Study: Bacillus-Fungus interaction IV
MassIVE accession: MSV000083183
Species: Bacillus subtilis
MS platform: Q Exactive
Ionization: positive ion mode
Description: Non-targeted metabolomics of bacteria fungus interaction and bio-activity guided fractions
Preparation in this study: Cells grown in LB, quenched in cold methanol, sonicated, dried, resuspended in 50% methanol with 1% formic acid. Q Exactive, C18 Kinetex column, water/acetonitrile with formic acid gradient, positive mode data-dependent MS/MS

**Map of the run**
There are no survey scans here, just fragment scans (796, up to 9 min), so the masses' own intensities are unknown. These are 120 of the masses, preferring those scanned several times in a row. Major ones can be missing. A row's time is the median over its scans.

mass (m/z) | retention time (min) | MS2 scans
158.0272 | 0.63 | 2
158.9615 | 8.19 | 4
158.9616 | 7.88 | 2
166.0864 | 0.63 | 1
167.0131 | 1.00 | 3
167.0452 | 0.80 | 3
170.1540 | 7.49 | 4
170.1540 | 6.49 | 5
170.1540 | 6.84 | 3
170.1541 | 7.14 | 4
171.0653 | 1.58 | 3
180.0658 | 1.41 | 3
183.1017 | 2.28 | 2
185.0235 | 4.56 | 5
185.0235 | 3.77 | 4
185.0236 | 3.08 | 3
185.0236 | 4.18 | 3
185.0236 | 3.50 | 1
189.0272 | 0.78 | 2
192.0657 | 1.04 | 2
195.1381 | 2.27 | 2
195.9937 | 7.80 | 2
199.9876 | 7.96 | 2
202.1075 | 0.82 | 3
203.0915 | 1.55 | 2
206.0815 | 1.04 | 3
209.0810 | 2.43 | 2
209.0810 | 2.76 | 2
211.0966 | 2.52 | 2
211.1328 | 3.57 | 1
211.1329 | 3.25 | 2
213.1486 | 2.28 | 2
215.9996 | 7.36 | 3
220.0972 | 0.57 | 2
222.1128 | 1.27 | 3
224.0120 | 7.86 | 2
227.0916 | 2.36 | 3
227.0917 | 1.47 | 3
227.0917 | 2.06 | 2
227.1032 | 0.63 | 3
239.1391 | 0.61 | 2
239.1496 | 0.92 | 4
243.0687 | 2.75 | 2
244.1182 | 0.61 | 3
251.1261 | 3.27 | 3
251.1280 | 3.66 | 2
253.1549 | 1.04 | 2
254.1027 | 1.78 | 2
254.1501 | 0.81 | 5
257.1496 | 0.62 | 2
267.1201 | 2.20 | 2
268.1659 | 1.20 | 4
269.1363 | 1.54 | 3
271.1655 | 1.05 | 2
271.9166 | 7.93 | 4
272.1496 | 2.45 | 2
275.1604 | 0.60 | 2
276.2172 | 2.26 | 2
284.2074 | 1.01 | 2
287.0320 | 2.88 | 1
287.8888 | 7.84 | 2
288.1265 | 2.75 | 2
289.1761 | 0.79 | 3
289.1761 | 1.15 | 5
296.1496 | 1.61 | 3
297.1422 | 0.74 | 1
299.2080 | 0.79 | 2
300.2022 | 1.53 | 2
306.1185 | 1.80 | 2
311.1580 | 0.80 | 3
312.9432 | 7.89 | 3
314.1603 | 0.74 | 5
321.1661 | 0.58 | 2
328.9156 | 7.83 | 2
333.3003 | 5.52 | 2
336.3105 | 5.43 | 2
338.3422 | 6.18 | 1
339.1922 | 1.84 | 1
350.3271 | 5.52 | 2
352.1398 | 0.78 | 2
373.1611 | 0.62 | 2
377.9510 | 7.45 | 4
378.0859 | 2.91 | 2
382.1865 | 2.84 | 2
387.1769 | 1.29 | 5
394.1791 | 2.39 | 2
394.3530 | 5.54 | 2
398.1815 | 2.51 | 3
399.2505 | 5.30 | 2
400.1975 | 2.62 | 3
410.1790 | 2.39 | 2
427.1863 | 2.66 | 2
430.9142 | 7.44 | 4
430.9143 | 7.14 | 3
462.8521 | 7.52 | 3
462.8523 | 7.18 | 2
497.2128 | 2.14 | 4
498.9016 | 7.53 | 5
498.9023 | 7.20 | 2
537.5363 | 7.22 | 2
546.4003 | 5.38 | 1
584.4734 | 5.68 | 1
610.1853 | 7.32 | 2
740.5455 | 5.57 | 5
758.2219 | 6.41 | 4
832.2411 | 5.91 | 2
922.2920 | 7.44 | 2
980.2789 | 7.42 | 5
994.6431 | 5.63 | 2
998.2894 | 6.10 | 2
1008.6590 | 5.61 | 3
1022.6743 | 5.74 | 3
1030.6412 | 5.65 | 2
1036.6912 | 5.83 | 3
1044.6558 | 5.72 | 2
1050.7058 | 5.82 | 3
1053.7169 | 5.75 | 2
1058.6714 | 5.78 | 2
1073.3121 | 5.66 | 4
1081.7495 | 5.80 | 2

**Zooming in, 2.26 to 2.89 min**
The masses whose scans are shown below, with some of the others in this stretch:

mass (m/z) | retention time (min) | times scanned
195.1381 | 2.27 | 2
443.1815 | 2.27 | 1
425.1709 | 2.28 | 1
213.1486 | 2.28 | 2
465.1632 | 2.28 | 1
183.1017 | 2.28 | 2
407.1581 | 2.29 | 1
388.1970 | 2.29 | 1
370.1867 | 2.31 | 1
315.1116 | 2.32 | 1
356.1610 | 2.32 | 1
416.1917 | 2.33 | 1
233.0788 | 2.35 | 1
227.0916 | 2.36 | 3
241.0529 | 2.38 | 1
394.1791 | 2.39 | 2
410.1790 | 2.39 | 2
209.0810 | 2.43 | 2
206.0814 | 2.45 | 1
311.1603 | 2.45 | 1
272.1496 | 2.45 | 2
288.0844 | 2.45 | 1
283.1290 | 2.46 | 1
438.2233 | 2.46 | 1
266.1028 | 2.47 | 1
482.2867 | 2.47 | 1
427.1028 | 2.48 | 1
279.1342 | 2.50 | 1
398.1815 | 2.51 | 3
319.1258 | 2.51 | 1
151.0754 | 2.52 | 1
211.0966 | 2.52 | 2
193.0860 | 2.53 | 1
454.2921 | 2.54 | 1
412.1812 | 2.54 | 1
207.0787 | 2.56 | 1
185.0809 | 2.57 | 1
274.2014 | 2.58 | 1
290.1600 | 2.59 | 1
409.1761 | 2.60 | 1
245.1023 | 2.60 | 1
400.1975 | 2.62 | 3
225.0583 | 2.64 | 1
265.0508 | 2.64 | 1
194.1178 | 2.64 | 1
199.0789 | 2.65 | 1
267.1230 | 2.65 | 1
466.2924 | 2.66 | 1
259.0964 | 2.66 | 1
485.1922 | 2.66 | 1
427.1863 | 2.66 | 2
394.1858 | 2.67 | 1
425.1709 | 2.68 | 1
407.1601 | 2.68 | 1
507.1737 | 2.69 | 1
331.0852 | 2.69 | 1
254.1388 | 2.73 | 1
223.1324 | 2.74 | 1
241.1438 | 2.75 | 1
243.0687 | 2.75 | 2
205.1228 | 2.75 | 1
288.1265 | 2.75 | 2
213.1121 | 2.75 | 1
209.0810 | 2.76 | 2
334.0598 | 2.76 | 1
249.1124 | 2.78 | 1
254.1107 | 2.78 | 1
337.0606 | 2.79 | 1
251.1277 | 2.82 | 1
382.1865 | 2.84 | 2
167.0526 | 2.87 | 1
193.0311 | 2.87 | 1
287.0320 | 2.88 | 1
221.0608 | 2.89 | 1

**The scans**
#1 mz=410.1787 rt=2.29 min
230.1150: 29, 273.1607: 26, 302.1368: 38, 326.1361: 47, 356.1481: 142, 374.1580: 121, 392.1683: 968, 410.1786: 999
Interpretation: Losses from the precursor: H2O to 392.1683, 2 H2O to 374.1580, 3 H2O to 356.1481. Formula: undetermined. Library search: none.

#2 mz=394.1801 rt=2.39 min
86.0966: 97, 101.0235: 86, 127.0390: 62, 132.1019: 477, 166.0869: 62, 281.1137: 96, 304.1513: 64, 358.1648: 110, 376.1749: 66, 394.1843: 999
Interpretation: Fragments with one fitting formula: 101.0235 C4H5O3+, 86.0966 C5H12N+. Often a marker: 86.0966 (leucine or isoleucine immonium); isomers are possible. Formula: undetermined. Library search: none.

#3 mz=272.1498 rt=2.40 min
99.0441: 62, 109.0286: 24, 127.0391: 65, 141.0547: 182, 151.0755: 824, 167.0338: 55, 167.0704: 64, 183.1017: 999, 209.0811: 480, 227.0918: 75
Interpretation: C13H22NO5+; most likely C13H18O5 as [M+NH4]+. No structure assigned. Confidence 0.89.
Peaks:
99.0441 = C5H7O2+
127.0391 = C6H7O3+
141.0547 = C7H9O3+
151.0755 = C9H11O2+
167.0704 = C9H11O3+
183.1017 = C10H15O3+ loss of C3H7NO2
209.0811 = C11H13O4+
227.0918 = C11H15O5+ loss of C2H7N

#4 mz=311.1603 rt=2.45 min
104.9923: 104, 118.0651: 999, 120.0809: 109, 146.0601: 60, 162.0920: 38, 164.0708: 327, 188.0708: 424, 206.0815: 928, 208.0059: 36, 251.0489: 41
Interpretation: Best ion formula, uncertain: C15H23N2O5+. Confidence 0.57.
Peaks:
118.0651 = C8H8N+
120.0809 = C8H10N+
146.0601 = C9H8NO+
164.0708 = C9H10NO2+
206.0815 = C11H12NO3+

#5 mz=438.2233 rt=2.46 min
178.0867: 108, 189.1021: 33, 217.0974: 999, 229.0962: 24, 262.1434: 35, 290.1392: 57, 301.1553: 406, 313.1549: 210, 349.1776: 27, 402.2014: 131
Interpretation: C21H32N3O7+; most likely C21H31N3O7 as [M+H]+. No structure assigned. Confidence 0.75.
Peaks:
178.0867 = C10H12NO2+
217.0974 = C12H13N2O2+
290.1392 = C16H20NO4+
301.1553 = C17H21N2O3+
313.1549 = C18H21N2O3+
402.2014 = C21H28N3O5+ loss of 2 H2O

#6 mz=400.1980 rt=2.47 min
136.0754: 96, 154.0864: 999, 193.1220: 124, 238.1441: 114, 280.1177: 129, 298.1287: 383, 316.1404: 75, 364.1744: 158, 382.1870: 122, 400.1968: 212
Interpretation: Best ion formula, uncertain: C19H30NO8+. Confidence 0.62.
Peaks:
136.0754 = C8H10NO+
154.0864 = C8H12NO2+
193.1220 = C12H17O2+
238.1441 = C13H20NO3+
280.1177 = C14H18NO5+
298.1287 = C14H20NO6+
316.1404 = C14H22NO7+ loss of C5H8O
364.1744 = C19H26NO6+ loss of 2 H2O
382.1870 = C19H28NO7+ loss of H2O
400.1968 = precursor

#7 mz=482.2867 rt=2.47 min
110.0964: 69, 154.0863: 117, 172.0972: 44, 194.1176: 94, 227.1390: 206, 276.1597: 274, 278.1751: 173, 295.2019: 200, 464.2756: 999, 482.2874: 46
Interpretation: Losses from the precursor: H2O to 464.2756. Tentative formulas, best first: C24H40N3O7+ 0.74. The first would be C24H39N3O7 as [M+H]+. Assuming C24H40N3O7+: peaks explained: 464.2756 C24H38N3O6+, 295.2019 C16H27N2O3+, 278.1751 C16H24NO3+, 276.1597 C16H22NO3+, 227.1390 C11H19N2O3+, 194.1176 C11H16NO2+, 172.0972 C8H14NO3+, 154.0863 C8H12NO2+, 110.0964 C7H12N+. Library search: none.

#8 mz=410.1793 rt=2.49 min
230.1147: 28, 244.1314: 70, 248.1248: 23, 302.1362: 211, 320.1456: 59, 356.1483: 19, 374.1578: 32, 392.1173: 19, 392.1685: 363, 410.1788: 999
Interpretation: Losses from the precursor: H2O to 392.1685. Tentative formulas, best first: C18H29NNaO8+ 0.82. The first would be C18H29NO8 as [M+Na]+. Assuming C18H29NNaO8+: fragments: 392.1685 C18H27NNaO7+, 320.1456 C15H23NNaO5+, 302.1362 C15H21NNaO4+, 248.1248 C12H19NNaO3+, 244.1314 C13H19NNaO2+, 230.1147 C12H17NNaO2+. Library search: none.

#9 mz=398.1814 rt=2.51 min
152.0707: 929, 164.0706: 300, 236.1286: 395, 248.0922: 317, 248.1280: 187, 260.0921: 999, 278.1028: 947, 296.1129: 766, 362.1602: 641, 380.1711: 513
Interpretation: C19H28NO8+; most likely C19H27NO8 as [M+H]+. No structure assigned. Confidence 0.81.
Peaks:
152.0707 = C8H10NO2+
164.0706 = C9H10NO2+
236.1286 = C13H18NO3+
248.0922 = C13H14NO4+
248.1280 = C14H18NO3+
278.1028 = C14H16NO5+
296.1129 = C14H18NO6+
362.1602 = C19H24NO6+ loss of 2 H2O
380.1711 = C19H26NO7+ loss of H2O

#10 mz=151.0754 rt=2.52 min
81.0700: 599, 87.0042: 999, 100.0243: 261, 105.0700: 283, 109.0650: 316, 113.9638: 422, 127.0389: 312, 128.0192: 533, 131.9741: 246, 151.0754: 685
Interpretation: Composition C9H11O2+; not identified further. Much of the strong signal is not assigned to this ion.

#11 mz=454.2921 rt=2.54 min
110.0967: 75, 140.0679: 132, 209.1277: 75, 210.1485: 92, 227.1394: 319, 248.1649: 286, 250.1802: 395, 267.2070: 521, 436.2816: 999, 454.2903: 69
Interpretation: Losses from the precursor: H2O to 436.2816. Fragments with one fitting formula: 110.0967 C7H12N+. Formula: undetermined. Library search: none.

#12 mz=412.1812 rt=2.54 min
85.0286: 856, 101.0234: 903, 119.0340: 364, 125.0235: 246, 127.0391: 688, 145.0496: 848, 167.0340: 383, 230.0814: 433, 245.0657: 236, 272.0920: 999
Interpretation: C16H30NO11+; most likely C16H26O11 as [M+NH4]+. No structure assigned. Confidence 0.99.
Peaks:
85.0286 = C4H5O2+
101.0234 = C4H5O3+
119.0340 = C4H7O4+
125.0235 = C6H5O3+
127.0391 = C6H7O3+
145.0496 = C6H9O4+
167.0340 = C8H7O4+

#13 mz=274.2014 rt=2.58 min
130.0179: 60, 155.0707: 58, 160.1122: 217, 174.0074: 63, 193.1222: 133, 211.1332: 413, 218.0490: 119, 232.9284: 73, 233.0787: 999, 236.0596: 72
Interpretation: Composition C14H28NO4+; not identified further. Much of the strong signal is not assigned to this ion.

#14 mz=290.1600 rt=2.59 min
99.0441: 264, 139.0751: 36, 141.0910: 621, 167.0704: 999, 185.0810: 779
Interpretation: Best ion formula, uncertain: C13H24NO6+. Confidence 0.58.
Peaks:
99.0441 = C5H7O2+
141.0910 = C8H13O2+
185.0810 = C9H13O4+

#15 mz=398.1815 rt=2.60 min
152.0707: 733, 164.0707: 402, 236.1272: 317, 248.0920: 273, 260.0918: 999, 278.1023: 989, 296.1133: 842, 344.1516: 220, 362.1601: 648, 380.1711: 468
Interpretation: C19H28NO8+; most likely C19H27NO8 as [M+H]+. No structure assigned. Confidence 0.81.
Peaks:
152.0707 = C8H10NO2+
164.0707 = C9H10NO2+
236.1272 = C13H18NO3+
248.0920 = C13H14NO4+
278.1023 = C14H16NO5+
296.1133 = C14H18NO6+
362.1601 = C19H24NO6+ loss of 2 H2O
380.1711 = C19H26NO7+ loss of H2O

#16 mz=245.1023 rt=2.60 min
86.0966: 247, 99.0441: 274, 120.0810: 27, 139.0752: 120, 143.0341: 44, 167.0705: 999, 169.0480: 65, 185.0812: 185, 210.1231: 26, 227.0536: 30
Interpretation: Losses from the precursor: C2H4O2 to 185.0812, C6H10O4 to 99.0441. Fragments with one fitting formula: 86.0966 C5H12N+. Often a marker: 86.0966 (leucine or isoleucine immonium); isomers are possible. Formula: undetermined. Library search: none.

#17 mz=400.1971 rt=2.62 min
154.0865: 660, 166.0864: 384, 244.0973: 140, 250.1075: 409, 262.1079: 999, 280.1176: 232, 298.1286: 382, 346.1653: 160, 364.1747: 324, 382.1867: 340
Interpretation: C19H30NO8+; most likely C19H29NO8 as [M+H]+. No structure assigned. Confidence 0.93.
Peaks:
154.0865 = C8H12NO2+
166.0864 = C9H12NO2+
250.1075 = C13H16NO4+
280.1176 = C14H18NO5+
298.1286 = C14H20NO6+
346.1653 = C19H24NO5+ loss of 3 H2O
364.1747 = C19H26NO6+ loss of 2 H2O
382.1867 = C19H28NO7+ loss of H2O

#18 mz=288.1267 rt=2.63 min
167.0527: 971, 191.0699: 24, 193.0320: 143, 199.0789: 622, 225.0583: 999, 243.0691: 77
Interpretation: C13H22NO4S+; most likely C13H18O4S as [M+NH4]+. No structure assigned. Confidence 0.76. Class: Thiophenes.
Peaks:
167.0527 = C9H11OS+
193.0320 = C10H9O2S+
199.0789 = C10H15O2S+ loss of C3H7NO2
225.0583 = C11H13O3S+
243.0691 = C11H15O4S+ loss of C2H7N

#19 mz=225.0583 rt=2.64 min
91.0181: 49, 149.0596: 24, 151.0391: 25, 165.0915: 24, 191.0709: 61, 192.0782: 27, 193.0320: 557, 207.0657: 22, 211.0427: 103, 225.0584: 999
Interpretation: Best ion formula, uncertain: C11H13O3S+. Confidence 0.73.
Peaks:
149.0596 = C9H9O2+ loss of C2H4OS
151.0391 = C8H7O3+ loss of C3H6S
165.0915 = C10H13O2+ loss of COS
191.0709 = C11H11O3+ loss of H2S
193.0320 = C10H9O2S+ loss of CH4O
211.0427 = C10H11O3S+ loss of CH2
225.0584 = precursor

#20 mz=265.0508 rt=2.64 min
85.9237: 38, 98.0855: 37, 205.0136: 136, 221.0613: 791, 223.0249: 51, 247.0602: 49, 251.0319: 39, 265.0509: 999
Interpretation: C11H14NaO4S+; most likely C11H14O4S as [M+Na]+. No structure assigned. This ion alone may not settle the call. Confidence 0.92.
Peaks:
221.0613 = C10H14NaO2S+ loss of CO2
265.0509 = precursor

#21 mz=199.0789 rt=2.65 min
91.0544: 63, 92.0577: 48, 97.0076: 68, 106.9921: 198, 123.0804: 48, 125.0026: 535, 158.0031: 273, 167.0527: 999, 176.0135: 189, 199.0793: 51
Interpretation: C10H15O2S+; most likely C10H14O2S as [M+H]+. No structure assigned. Much of the strong signal is not assigned to this ion.

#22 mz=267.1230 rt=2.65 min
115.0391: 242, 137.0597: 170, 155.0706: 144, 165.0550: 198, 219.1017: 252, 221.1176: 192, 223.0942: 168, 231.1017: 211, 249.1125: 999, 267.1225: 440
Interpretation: C14H19O5+; most likely C14H18O5 as [M+H]+. No structure assigned. Confidence 0.85.
Peaks:
115.0391 = C5H7O3+
137.0597 = C8H9O2+
155.0706 = C8H11O3+
165.0550 = C9H9O3+
219.1017 = C13H15O3+ loss of CH4O2
221.1176 = C13H17O3+ loss of CH2O2
231.1017 = C14H15O3+ loss of 2 H2O
249.1125 = C14H17O4+ loss of H2O
267.1225 = precursor
Chance of each structure for C14H18O5 [M+H]+:
CC1(C)CC(=O)C2=C(C1)OC1(O)CC2C2COC1O2, p=0.44
Strefuranone A, CC=C(C)C(=O)C1CCC2=C(C1)C(=O)C(O)(CO)O2, p=0.08
Sapidolide A, C=CC1C2C(=O)OC1C1(O)OCC3CCC2(O)C31C, p=0.05
not listed, p=0.43

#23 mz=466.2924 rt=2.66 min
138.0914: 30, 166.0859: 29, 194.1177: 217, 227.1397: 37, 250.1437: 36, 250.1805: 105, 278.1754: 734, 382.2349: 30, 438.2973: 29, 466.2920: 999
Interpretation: Tentative formulas, best first: C24H40N3O6+ 0.45. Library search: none.

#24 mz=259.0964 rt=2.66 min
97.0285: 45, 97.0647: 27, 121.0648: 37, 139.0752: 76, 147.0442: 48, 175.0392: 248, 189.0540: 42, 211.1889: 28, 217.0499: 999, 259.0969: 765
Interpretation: Composition C15H15O4+; not identified further. Confidence 0.97.
Peaks:
97.0285 = C5H5O2+
139.0752 = C8H11O2+
147.0442 = C9H7O2+
175.0392 = C10H7O3+ loss of C5H8O
189.0540 = C11H9O3+ loss of C4H6O
217.0499 = C12H9O4+ loss of C3H6
259.0969 = precursor

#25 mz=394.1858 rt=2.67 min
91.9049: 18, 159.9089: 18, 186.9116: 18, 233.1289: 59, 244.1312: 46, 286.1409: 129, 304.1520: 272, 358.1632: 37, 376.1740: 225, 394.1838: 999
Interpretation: Best ion formula, uncertain: C18H29NNaO7+. Confidence 0.54.
Peaks:
244.1312 = C13H19NNaO2+
286.1409 = C15H21NNaO3+
304.1520 = C15H23NNaO4+ loss of C3H6O3
376.1740 = C18H27NNaO6+ loss of H2O
394.1838 = precursor

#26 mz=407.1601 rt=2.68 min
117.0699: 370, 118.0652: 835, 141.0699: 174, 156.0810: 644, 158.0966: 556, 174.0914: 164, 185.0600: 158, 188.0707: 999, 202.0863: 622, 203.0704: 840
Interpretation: Composition C23H23N2O5+; not identified further. This ion alone may not settle the call. Confidence 0.93.
Peaks:
117.0699 = C9H9+
118.0652 = C8H8N+
141.0699 = C11H9+
156.0810 = C11H10N+
158.0966 = C11H12N+
174.0914 = C11H12NO+
185.0600 = C12H9O2+
188.0707 = C11H10NO2+
202.0863 = C12H12NO2+
203.0704 = C12H11O3+

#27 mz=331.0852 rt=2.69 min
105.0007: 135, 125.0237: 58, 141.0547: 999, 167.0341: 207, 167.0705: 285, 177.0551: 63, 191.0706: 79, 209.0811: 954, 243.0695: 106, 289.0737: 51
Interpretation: Tentatively 2-hydroxyl-3-pyrenocine-thiopropanoic acid, COc1cc(=O)oc(C)c1C(=O)CC(C)SCC(O)C(=O)O (C14H18O7S, [M+H]+). Confidence 0.64. Class: Organooxygen compounds.
Peaks:
105.0007 = C3H5O2S+
125.0237 = C6H5O3+
141.0547 = C7H9O3+
167.0341 = C8H7O4+
167.0705 = C9H11O3+
177.0551 = C10H9O3+
191.0706 = C11H11O3+
209.0811 = C11H13O4+
243.0695 = C11H15O4S+ loss of C3H4O3
289.0737 = C12H17O6S+ loss of C2H2O
Chance of each structure for C14H18O7S [M+H]+:
2-hydroxyl-3-pyrenocine-thiopropanoic acid, COc1cc(=O)oc(C)c1C(=O)CC(C)SCC(O)C(=O)O, p=0.64
not listed, p=0.36

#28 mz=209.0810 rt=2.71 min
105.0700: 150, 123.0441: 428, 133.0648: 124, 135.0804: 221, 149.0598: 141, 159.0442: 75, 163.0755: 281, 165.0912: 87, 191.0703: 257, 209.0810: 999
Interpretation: Composition C11H13O4+; not identified further. Confidence 1.00.
Peaks:
105.0700 = C8H9+
123.0441 = C7H7O2+ loss of C4H6O2
133.0648 = C9H9O+ loss of C2H4O3
135.0804 = C9H11O+ loss of C2H2O3
149.0598 = C9H9O2+ loss of C2H4O2
159.0442 = C10H7O2+
163.0755 = C10H11O2+ loss of CH2O2
165.0912 = C10H13O2+ loss of CO2
191.0703 = C11H11O3+ loss of H2O
209.0810 = precursor

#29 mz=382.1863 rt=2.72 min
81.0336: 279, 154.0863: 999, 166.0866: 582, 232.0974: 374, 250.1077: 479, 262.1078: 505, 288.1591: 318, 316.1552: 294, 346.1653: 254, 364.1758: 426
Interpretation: Composition C19H28NO7+; not identified further. Confidence 1.00.
Peaks:
81.0336 = C5H5O+
154.0863 = C8H12NO2+
166.0866 = C9H12NO2+
232.0974 = C13H14NO3+
250.1077 = C13H16NO4+
262.1078 = C14H16NO4+
288.1591 = C17H22NO3+ loss of C2H6O4
316.1552 = C18H22NO4+
346.1653 = C19H24NO5+ loss of 2 H2O
364.1758 = C19H26NO6+ loss of H2O

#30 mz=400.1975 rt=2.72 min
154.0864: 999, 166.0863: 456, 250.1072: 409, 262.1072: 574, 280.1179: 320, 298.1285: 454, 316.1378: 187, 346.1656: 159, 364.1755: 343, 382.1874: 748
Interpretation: C19H30NO8+; most likely C19H29NO8 as [M+H]+. No structure assigned. Confidence 0.93.
Peaks:
154.0864 = C8H12NO2+
166.0863 = C9H12NO2+
250.1072 = C13H16NO4+
280.1179 = C14H18NO5+
298.1285 = C14H20NO6+
316.1378 = C14H22NO7+ loss of C5H8O
346.1656 = C19H24NO5+ loss of 3 H2O
364.1755 = C19H26NO6+ loss of 2 H2O
382.1874 = C19H28NO7+ loss of H2O

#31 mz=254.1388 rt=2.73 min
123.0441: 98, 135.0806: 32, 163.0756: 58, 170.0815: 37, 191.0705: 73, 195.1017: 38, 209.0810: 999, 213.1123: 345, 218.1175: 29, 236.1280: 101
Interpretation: Composition C13H20NO4+; not identified further. Confidence 0.99.
Peaks:
123.0441 = C7H7O2+
163.0756 = C10H11O2+ loss of C3H9NO2
191.0705 = C11H11O3+
209.0810 = C11H13O4+ loss of C2H7N
213.1123 = C11H17O4+ loss of C2H3N
236.1280 = C13H18NO3+ loss of H2O

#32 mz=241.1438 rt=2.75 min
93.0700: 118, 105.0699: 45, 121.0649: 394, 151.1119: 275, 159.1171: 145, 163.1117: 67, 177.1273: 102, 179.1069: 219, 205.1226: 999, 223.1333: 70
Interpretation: C13H21O4+; most likely C13H20O4 as [M+H]+. No structure assigned. Confidence 0.98.
Peaks:
93.0700 = C7H9+
105.0699 = C8H9+
121.0649 = C8H9O+
151.1119 = C10H15O+ loss of C3H6O3
159.1171 = C12H15+
163.1117 = C11H15O+ loss of C2H6O3
177.1273 = C12H17O+ loss of CH2O2 + H2O
179.1069 = C11H15O2+ loss of C2H6O2
205.1226 = C13H17O2+ loss of 2 H2O
223.1333 = C13H19O3+ loss of H2O

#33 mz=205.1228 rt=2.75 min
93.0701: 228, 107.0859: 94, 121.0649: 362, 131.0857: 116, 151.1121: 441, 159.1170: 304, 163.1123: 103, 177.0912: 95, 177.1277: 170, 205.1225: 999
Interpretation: Appears at about the same time as scan 32, and the two masses fit one molecule, C13H20O4, as [M+H]+ there and [M+H-2H2O]+ here. So this ion is probably C13H17O2+.
Peaks:
93.0701 = C7H9+
107.0859 = C8H11+ loss of C5H6O2
121.0649 = C8H9O+ loss of C5H8O
131.0857 = C10H11+ loss of C3H6O2
151.1121 = C10H15O+ loss of C3H2O
159.1170 = C12H15+ loss of CH2O2
163.1123 = C11H15O+ loss of C2H2O
177.0912 = C11H13O2+ loss of C2H4
177.1277 = C12H17O+ loss of CO
205.1225 = precursor

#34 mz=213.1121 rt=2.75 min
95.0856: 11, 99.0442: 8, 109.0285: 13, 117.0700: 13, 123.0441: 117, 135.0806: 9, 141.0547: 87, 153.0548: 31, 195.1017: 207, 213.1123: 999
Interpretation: Composition C11H17O4+; not identified further. Confidence 1.00.
Peaks:
95.0856 = C7H11+
109.0285 = C6H5O2+
117.0700 = C9H9+
123.0441 = C7H7O2+ loss of C4H10O2
135.0806 = C9H11O+ loss of C2H6O3
141.0547 = C7H9O3+ loss of C4H8O
153.0548 = C8H9O3+ loss of C3H8O
195.1017 = C11H15O3+ loss of H2O
213.1123 = precursor

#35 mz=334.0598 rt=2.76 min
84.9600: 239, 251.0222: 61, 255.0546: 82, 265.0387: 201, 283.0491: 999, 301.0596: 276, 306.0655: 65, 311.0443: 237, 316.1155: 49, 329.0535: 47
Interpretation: Likely metal adduct ion. Confidence 0.69.

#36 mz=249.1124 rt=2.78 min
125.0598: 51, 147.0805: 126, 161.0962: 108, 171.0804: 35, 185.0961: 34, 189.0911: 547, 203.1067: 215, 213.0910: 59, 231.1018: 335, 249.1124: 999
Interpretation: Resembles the [M+H]+ spectrum of 7,8-dihydroxy-3,5,7-trimethyl-8H-isochromen-6-one (CC1=CC2=C(C)C(=O)C(C)(O)C(O)C2=CO1, m/z 223.0965); the precursor differs by +C2H2. That gives C14H16O4 ([M+H]+). The scaffold is a hypothesis.
Peaks:
147.0805 = C10H11O+
161.0962 = C11H13O+ loss of C3H4O3
171.0804 = C12H11O+ loss of C2H6O3
185.0961 = C13H13O+ loss of CH2O2 + H2O
189.0911 = C12H13O2+ loss of C2H4O2
203.1067 = C13H15O2+ loss of CH2O2
231.1018 = C14H15O3+ loss of H2O
249.1124 = precursor

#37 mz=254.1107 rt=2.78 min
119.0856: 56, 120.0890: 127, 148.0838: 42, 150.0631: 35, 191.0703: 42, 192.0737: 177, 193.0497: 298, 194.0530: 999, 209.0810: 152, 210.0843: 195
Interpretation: Best ion formula, uncertain: C13H17O5+. What was isolated is the M+1 isotope of that ion.

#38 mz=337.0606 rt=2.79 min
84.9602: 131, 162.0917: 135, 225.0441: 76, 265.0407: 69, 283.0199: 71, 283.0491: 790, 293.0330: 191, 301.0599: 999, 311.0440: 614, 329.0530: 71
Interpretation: Tentative formulas, best first: C13H13N4O5S+ 0.43. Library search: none.

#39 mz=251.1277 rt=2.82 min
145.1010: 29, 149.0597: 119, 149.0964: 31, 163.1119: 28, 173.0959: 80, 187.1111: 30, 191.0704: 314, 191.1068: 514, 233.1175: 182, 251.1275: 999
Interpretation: C14H19O4+; most likely C14H18O4 as [M+H]+. No structure assigned. Confidence 0.77.
Peaks:
145.1010 = C11H13+
149.0597 = C9H9O2+
149.0964 = C10H13O+
163.1119 = C11H15O+ loss of C3H4O3
173.0959 = C12H13O+ loss of C2H6O3
187.1111 = C13H15O+ loss of CH2O2 + H2O
191.0704 = C11H11O3+ loss of C3H8O
191.1068 = C12H15O2+ loss of C2H4O2
233.1175 = C14H17O3+ loss of H2O
251.1275 = precursor

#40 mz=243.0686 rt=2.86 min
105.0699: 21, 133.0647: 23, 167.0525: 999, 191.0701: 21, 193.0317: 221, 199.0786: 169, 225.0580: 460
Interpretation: C11H15O4S+; most likely C11H14O4S as [M+H]+. No structure assigned. Confidence 0.99.
Peaks:
167.0525 = C9H11OS+ loss of C2H4O3
193.0317 = C10H9O2S+
199.0786 = C10H15O2S+ loss of CO2
225.0580 = C11H13O3S+ loss of H2O
Chance of each structure for C11H14O4S [M+H]+:
COC(=CC(=O)O)C1=C(C)SC(C)CC1=O, p=0.44
COC(=CC(=O)O)C1=C(C)SC(=O)CC1C, p=0.18
3,4-diethyl-5-methoxycarbonylthiophene-2-carboxylic acid, CCc1c(C(=O)O)sc(C(=O)OC)c1CC, p=0.03
not listed, p=0.35

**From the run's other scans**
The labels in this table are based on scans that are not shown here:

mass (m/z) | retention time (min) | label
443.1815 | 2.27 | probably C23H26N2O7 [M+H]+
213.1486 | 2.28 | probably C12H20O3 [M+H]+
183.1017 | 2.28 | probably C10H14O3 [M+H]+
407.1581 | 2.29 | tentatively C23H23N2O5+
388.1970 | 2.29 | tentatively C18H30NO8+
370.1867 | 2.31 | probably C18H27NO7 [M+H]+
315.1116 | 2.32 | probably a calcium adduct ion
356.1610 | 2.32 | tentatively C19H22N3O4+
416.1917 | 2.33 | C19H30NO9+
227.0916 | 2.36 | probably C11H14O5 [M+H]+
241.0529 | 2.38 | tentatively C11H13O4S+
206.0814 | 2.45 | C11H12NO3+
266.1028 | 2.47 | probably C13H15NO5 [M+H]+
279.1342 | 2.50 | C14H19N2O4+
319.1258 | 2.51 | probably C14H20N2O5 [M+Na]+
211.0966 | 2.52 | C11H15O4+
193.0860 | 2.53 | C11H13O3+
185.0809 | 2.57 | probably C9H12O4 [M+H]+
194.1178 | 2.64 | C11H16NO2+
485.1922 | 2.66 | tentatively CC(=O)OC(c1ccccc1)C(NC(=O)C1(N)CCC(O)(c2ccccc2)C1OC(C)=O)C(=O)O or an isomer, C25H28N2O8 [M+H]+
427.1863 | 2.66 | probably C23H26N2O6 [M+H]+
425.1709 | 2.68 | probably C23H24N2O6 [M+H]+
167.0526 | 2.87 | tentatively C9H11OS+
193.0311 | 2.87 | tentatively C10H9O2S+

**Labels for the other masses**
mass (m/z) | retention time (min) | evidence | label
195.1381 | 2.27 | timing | probably [M+H-H2O]+ of the molecule that gives 213.1486 (C12H20O3)
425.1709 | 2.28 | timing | probably [M+H-H2O]+ of the molecule that gives 443.1815 (C23H26N2O7)
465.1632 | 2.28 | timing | probably [M+Na]+ of the molecule that gives 443.1815 (C23H26N2O7)
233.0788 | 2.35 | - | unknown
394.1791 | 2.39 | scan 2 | unknown
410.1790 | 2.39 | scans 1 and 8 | unknown
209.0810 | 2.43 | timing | probably [M+H-H2O]+ of the molecule that gives 227.0916 (C11H14O5)
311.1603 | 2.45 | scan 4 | tentatively C15H23N2O5+
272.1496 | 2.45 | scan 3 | probably C13H18O5 [M+NH4]+
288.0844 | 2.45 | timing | probably [M+Na]+ of the molecule that gives 266.1028 (C13H15NO5)
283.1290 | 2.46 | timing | probably [M+NH4]+ of the molecule that gives 266.1028 (C13H15NO5)
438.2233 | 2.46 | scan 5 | probably C21H31N3O7 [M+H]+
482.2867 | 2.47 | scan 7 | unknown
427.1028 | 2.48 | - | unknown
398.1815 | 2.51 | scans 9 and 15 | probably C19H27NO8 [M+H]+
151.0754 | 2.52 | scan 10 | probably C9H11O2+ (the spectrum may be mixed)
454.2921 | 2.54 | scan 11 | unknown
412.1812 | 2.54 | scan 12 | probably C16H26O11 [M+NH4]+
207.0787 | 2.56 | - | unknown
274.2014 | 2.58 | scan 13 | probably C14H28NO4+ (the spectrum may be mixed)
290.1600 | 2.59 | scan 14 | tentatively C13H24NO6+
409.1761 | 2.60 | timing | probably [M+H-H2O]+ of the molecule that gives 427.1863 (C23H26N2O6)
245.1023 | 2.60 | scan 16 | unknown
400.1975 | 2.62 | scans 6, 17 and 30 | probably C19H29NO8 [M+H]+
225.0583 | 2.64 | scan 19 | tentatively C11H13O3S+
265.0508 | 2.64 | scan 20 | probably C11H14O4S [M+Na]+
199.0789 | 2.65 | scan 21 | probably C10H14O2S [M+H]+ (the spectrum may be mixed)
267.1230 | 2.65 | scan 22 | probably C14H18O5 [M+H]+
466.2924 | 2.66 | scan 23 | unknown
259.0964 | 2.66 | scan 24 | C15H15O4+
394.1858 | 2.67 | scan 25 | tentatively C18H29NNaO7+
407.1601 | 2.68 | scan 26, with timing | probably [M+H-H2O]+ of the molecule that gives 425.1709 (C23H24N2O6)
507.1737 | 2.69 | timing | probably [M+Na]+ of the molecule that gives 485.1922 (C25H28N2O8)
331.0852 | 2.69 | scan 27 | tentatively 2-hydroxyl-3-pyrenocine-thiopropanoic acid, C14H18O7S [M+H]+
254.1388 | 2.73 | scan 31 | C13H20NO4+
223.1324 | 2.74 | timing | probably [M+H-H2O]+ of the molecule that gives 241.1438 (C13H20O4)
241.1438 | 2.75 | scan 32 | probably C13H20O4 [M+H]+
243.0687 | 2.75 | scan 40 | probably C11H14O4S [M+H]+
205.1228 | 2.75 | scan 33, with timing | probably [M+H-2H2O]+ of the molecule that gives 241.1438 (C13H20O4)
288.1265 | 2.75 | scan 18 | probably C13H18O4S [M+NH4]+
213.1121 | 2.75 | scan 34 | C11H17O4+
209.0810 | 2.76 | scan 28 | C11H13O4+
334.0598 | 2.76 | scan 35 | probably a metal adduct ion
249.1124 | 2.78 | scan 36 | probably C14H16O4 [M+H]+
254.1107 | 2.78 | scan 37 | perhaps an isotope peak of C13H17O5+
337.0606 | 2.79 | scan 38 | unknown
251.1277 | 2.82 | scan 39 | probably C14H18O4 [M+H]+
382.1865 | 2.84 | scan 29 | C19H28NO7+
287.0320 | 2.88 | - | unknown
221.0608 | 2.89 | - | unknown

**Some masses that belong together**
- At 2.27 min, 3 masses probably come from one molecule, C23H26N2O7: 443.1815 [M+H]+, 465.1632 [M+Na]+ and 425.1709 [M+H-H2O]+.
- At 2.28 min, 2 masses probably come from one molecule, C12H20O3: 213.1486 [M+H]+ and 195.1381 [M+H-H2O]+.
- At 2.36 min, 2 masses probably come from one molecule, C11H14O5: 227.0916 [M+H]+ and 209.0810 [M+H-H2O]+.
- At 2.47 min, 3 masses probably come from one molecule, C13H15NO5: 266.1028 [M+H]+, 288.0844 [M+Na]+ and 283.1290 [M+NH4]+.
- At 2.66 min, 2 masses probably come from one molecule, tentatively CC(=O)OC(c1ccccc1)C(NC(=O)C1(N)CCC(O)(c2ccccc2)C1OC(C)=O)C(=O)O or an isomer (C25H28N2O8): 485.1922 [M+H]+ and 507.1737 [M+Na]+.
- At 2.66 min, 2 masses probably come from one molecule, C23H26N2O6: 427.1863 [M+H]+ and 409.1761 [M+H-H2O]+.
- At 2.68 min, 2 masses probably come from one molecule, C23H24N2O6: 425.1709 [M+H]+ and 407.1601 [M+H-H2O]+.
- At 2.75 min, 3 masses probably come from one molecule, C13H20O4: 241.1438 [M+H]+, 223.1324 [M+H-H2O]+ and 205.1228 [M+H-2H2O]+.